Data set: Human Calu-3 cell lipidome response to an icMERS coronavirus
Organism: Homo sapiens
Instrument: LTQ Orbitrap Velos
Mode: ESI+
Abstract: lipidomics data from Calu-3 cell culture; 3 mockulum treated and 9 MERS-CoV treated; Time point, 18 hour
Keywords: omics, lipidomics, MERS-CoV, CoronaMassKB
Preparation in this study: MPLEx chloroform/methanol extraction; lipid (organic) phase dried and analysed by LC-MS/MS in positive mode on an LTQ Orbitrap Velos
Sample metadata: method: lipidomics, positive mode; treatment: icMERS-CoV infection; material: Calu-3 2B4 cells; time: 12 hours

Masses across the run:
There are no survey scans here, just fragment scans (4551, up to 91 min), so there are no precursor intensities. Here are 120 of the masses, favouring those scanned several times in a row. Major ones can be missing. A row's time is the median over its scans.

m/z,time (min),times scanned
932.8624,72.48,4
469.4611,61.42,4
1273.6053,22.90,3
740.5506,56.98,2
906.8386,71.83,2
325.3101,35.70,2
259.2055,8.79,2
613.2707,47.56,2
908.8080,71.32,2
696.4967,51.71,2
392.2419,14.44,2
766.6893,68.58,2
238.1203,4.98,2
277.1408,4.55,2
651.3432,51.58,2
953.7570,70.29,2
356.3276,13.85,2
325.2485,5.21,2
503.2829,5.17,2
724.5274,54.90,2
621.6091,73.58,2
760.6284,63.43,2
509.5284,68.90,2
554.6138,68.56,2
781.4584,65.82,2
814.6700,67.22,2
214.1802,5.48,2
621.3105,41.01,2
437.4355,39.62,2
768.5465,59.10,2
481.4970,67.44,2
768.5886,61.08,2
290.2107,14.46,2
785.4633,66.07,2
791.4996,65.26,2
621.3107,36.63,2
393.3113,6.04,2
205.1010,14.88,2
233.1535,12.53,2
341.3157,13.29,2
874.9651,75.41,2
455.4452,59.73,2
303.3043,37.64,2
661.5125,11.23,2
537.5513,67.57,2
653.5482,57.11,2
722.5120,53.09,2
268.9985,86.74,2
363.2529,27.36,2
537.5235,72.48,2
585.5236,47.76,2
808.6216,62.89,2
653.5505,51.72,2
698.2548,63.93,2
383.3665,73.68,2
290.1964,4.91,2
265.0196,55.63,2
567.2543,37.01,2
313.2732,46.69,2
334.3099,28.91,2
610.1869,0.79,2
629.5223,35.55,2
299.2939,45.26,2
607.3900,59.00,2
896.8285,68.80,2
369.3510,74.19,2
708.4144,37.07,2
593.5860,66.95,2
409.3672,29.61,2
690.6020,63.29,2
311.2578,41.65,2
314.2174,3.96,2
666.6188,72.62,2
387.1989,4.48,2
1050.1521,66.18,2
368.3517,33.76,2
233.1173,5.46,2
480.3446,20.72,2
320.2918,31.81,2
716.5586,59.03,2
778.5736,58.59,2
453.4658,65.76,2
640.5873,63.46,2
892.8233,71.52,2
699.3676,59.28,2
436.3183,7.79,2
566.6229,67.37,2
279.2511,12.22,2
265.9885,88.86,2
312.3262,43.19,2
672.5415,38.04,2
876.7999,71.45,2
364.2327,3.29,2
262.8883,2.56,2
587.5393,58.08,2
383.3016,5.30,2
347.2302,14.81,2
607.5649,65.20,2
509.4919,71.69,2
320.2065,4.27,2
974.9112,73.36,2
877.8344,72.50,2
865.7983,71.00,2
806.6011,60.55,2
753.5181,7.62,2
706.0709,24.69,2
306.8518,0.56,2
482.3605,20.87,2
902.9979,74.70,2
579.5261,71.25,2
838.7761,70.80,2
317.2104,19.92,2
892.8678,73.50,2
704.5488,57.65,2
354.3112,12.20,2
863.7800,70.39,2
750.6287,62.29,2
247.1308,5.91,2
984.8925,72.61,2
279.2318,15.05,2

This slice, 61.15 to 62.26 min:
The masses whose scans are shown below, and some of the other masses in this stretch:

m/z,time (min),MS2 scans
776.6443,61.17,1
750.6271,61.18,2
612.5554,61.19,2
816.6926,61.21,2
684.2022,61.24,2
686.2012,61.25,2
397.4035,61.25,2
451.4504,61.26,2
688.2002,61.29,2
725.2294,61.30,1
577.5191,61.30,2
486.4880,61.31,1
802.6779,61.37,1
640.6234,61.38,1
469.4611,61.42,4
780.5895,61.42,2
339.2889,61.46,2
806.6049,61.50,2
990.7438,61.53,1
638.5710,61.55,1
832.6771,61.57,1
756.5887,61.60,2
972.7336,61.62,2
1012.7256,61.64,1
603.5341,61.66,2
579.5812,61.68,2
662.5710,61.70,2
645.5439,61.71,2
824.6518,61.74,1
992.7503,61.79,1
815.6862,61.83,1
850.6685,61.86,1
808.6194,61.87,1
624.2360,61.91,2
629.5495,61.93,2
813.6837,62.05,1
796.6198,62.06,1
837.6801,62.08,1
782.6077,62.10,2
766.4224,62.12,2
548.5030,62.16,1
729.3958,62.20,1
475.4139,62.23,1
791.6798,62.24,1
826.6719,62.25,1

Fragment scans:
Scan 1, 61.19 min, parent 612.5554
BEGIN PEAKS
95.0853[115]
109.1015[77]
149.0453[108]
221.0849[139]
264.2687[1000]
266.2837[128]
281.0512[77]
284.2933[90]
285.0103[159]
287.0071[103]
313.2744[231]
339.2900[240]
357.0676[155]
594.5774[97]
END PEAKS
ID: Tentative composition C37H74NO5+. Class: Glycerolipids. This scan alone may not settle the call.
Assigned peaks: 339.2900 C21H39O3+ | 313.2744 C19H37O3+ | 266.2837 C18H36N+ | 264.2687 C18H34N+ | 149.0453 C5H9O5+ | 109.1015 C8H13+ | 95.0853 C7H11+

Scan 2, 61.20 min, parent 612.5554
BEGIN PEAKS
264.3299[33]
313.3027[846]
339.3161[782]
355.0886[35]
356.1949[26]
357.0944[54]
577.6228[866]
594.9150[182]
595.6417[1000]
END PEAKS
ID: Tentative composition C37H74NO5+. This scan alone may not settle the call. Much of the strong signal is not assigned to this ion.

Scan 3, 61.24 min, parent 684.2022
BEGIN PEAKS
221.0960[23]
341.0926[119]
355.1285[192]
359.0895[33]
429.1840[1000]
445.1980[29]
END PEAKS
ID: Likely siloxane background ion. This scan alone may not settle the call.

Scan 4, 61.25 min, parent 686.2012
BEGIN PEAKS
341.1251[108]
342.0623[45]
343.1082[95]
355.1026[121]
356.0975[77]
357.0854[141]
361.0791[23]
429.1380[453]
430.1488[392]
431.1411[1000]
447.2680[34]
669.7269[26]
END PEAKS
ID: Likely siloxane background ion. This scan alone may not settle the call.

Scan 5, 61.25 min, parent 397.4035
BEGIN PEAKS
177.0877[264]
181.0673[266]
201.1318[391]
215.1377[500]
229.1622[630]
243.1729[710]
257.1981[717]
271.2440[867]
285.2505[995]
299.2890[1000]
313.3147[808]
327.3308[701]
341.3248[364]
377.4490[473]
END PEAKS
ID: Tentative composition C26H53O2+. Much of the strong signal is not assigned to this ion.

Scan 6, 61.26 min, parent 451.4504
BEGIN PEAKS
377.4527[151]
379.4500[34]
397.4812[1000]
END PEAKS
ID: Tentative composition C30H59O2+. This ion alone may not settle the call. Much of the strong signal is not assigned to this ion.

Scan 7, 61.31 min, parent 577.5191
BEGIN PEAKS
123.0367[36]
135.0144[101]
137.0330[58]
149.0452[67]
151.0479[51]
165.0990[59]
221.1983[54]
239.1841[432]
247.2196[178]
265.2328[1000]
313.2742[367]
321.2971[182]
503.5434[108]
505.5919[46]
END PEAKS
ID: Tentative composition C37H69O4+.

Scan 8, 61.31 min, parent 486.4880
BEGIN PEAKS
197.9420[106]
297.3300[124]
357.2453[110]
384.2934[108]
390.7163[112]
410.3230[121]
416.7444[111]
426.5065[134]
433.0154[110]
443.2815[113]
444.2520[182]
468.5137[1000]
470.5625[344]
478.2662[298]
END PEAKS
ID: Tentative composition C30H64NO3+. This scan alone may not settle the call. Much of the strong signal is not assigned to this ion.

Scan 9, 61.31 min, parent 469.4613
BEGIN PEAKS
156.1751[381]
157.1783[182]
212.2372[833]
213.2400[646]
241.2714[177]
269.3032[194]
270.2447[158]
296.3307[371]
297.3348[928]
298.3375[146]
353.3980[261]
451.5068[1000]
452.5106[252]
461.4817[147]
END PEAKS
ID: Tentative composition C30H61O3+. This scan alone may not settle the call.

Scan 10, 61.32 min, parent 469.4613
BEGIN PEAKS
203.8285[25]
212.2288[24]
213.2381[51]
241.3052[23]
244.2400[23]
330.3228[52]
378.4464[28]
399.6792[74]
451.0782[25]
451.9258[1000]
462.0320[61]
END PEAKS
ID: Tentative composition C30H61O3+. This scan alone may not settle the call. Much of the strong signal is not assigned to this ion.

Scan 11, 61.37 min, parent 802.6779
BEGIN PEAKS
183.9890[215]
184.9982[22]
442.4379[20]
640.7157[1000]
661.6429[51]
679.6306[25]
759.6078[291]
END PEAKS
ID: Tentative composition C46H92NO9+. This scan alone may not settle the call. Much of the strong signal is not assigned to this ion.

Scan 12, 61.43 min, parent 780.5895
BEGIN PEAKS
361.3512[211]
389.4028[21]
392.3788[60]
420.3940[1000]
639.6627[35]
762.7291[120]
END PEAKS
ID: Ion formula C45H83NO7P+; adduct and structure open. This scan alone may not settle the call.

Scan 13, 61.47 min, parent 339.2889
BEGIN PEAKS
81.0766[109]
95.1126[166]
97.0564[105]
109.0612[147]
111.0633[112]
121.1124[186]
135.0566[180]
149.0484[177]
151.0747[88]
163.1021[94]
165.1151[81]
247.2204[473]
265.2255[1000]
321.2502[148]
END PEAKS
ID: Ion formula C21H39O3+; adduct and structure open. This scan alone may not settle the call. Much of the strong signal is not assigned to this ion.

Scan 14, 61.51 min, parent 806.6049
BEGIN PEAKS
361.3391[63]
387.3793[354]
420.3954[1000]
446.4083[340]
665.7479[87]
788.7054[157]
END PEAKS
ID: Tentative composition C47H85NO7P+.

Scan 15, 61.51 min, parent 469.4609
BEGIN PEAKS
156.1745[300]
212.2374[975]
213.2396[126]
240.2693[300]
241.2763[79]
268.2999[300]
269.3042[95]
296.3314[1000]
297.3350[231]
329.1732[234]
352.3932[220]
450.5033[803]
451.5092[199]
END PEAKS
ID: Tentative composition C30H61O3+. This ion alone may not settle the call.

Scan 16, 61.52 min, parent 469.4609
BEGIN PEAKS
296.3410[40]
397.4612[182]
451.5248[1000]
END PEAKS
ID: Tentative composition C30H61O3+. This ion alone may not settle the call.

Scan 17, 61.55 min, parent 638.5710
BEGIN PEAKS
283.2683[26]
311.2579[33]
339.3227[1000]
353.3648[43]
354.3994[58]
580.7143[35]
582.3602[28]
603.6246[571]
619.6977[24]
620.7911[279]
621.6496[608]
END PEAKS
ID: Tentative composition C39H76NO5+. This scan alone may not settle the call. Much of the strong signal is not assigned to this ion.

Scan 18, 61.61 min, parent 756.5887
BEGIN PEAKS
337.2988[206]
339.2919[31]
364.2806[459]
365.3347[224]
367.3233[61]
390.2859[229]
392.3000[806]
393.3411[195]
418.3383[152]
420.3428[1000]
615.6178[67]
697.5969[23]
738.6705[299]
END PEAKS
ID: Tentative composition C43H83NO7P+.

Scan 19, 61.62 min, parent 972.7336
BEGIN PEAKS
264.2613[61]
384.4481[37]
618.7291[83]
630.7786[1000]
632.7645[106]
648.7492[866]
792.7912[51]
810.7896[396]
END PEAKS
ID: Ion formula C54H102NO13+; adduct and structure open. This scan alone may not settle the call. Much of the strong signal is not assigned to this ion.

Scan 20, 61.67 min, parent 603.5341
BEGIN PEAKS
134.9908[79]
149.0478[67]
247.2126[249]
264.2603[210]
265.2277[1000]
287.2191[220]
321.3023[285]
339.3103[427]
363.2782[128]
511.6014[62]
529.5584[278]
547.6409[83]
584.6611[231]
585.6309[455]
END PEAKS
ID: Ion formula C39H71O4+; adduct and structure open. This scan alone may not settle the call.

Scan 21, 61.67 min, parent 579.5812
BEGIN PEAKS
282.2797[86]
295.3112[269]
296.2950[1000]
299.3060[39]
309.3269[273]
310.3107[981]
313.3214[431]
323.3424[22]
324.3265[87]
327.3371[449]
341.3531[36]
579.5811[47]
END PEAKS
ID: Likely N-[2-(heptadecanoylamino)ethyl]octadecanamide, CCCCCCCCCCCCCCCCCC(=O)NCCNC(=O)CCCCCCCCCCCCCCCC or a close isomer (C37H74N2O2, [M+H]+). Class: Fatty Acyls.
Assigned peaks: 579.5811 C37H75N2O2+ (precursor) | 327.3371 C20H43N2O+ | 324.3265 C21H42NO+ | 313.3214 C19H41N2O+ | 310.3107 C20H40NO+ | 309.3269 C20H41N2+ | 296.2950 C19H38NO+ | 295.3112 C19H39N2+ | 282.2797 C18H36NO+

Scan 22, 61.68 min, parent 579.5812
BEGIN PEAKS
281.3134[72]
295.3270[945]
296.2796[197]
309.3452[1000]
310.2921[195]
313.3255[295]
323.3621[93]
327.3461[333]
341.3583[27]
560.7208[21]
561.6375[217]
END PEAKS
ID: Ion formula C37H75N2O2+; adduct and structure open. This scan alone may not settle the call. Much of the strong signal is not assigned to this ion.

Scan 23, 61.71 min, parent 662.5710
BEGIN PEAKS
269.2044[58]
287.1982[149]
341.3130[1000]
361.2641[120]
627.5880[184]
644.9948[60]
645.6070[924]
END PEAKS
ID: Tentative composition C41H76NO5+. This scan alone may not settle the call. Much of the strong signal is not assigned to this ion.

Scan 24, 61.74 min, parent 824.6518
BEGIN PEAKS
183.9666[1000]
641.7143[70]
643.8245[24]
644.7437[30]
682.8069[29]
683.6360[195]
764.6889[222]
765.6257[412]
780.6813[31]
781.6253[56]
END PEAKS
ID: Tentative composition C48H91NO7P+. This scan alone may not settle the call. Much of the strong signal is not assigned to this ion.

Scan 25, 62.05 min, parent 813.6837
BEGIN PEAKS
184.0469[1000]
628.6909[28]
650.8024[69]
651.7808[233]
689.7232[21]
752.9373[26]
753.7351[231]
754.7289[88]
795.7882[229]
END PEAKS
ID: Tentative composition C47H94N2O6P+. This scan alone may not settle the call.

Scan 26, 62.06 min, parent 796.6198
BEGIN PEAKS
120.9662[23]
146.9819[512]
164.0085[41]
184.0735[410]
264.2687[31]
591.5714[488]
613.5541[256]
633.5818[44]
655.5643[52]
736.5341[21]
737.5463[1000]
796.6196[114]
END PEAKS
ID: Tentative composition C44H88NNaO7P+. Class: Glycerophospholipids.
Assigned peaks: 796.6196 C44H88NNaO7P+ (precursor) | 737.5463 C41H79NaO7P+ (loss of C3H9N) | 591.5714 C39H75O3+ | 164.0085 C2H8NNaO4P+ | 146.9819 C2H5NaO4P+

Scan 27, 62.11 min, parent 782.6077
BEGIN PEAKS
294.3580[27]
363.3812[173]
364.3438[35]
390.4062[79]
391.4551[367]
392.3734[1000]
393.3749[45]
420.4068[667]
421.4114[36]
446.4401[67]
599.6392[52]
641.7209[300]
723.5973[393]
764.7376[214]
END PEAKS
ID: Ion formula C45H85NO7P+; adduct and structure open. This scan alone may not settle the call. Much of the strong signal is not assigned to this ion.

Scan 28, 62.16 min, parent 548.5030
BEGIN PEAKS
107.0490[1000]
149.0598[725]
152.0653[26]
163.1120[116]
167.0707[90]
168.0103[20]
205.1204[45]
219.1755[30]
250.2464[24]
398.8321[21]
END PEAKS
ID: Likely Irganox 1076, CCCCCCCCCCCCCCCCCCOC(=O)CCc1cc(C(C)(C)C)c(O)c(C(C)(C)C)c1 or a close isomer (C35H62O3, [M+NH4]+). Class: Fatty Acyls.
Assigned peaks: 167.0707 C9H11O3+ | 163.1120 C11H15O+ | 149.0598 C9H9O2+ | 107.0490 C7H7O+

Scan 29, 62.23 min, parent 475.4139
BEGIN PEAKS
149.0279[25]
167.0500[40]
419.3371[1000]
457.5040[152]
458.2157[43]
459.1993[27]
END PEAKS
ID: Tentative composition C31H55O3+. This scan alone may not settle the call. Much of the strong signal is not assigned to this ion.

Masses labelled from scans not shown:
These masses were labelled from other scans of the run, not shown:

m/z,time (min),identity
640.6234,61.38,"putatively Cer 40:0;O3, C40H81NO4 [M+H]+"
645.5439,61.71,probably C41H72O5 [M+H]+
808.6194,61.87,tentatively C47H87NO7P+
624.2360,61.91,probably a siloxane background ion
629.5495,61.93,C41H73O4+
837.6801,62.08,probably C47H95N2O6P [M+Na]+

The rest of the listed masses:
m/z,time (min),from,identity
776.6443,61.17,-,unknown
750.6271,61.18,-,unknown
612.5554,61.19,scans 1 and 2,tentatively C37H74NO5+
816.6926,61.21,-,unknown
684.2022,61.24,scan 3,probably a siloxane background ion
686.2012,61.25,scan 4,probably a siloxane background ion
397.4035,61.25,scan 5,tentatively C26H53O2+ (the spectrum may be mixed)
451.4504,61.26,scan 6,tentatively C30H59O2+ (the spectrum may be mixed)
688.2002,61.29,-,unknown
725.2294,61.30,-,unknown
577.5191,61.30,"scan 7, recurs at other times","tentatively C37H69O4+ (perhaps background, or a peak's tail)"
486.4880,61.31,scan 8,tentatively C30H64NO3+ (the spectrum may be mixed)
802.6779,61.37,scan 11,tentatively C46H92NO9+ (the spectrum may be mixed)
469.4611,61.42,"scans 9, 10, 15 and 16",tentatively C30H61O3+
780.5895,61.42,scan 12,probably C45H83NO7P+
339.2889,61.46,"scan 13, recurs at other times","probably C21H39O3+ (the spectrum may be mixed) (perhaps background, or a peak's tail)"
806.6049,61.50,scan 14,tentatively C47H85NO7P+
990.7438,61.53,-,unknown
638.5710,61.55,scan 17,tentatively C39H76NO5+ (the spectrum may be mixed)
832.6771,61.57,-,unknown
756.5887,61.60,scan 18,tentatively C43H83NO7P+
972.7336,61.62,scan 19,probably C54H102NO13+ (the spectrum may be mixed)
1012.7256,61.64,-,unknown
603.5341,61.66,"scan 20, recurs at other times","probably C39H71O4+ (perhaps background, or a peak's tail)"
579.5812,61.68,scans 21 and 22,"likely N-[2-(heptadecanoylamino)ethyl]octadecanamide or an isomer, C37H74N2O2 [M+H]+, usually a lab contaminant"
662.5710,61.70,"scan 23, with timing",probably [M+NH4]+ of the molecule that gives 645.5439 (C41H72O5)
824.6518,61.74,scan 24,tentatively C48H91NO7P+ (the spectrum may be mixed)
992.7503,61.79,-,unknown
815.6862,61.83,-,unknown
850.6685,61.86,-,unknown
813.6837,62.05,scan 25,tentatively C47H94N2O6P+
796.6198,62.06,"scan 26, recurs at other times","tentatively C44H88NNaO7P+ (perhaps background, or a peak's tail)"
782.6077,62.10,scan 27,probably C45H85NO7P+ (the spectrum may be mixed)
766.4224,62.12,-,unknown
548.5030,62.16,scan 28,"likely Irganox 1076 or an isomer, C35H62O3 [M+NH4]+, usually a lab contaminant"
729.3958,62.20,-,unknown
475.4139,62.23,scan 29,tentatively C31H55O3+ (the spectrum may be mixed)
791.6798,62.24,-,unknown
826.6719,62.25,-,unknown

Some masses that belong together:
- At 61.71 min, 2 masses probably come from one molecule, C41H72O5: 645.5439 [M+H]+ and 662.5710 [M+NH4]+.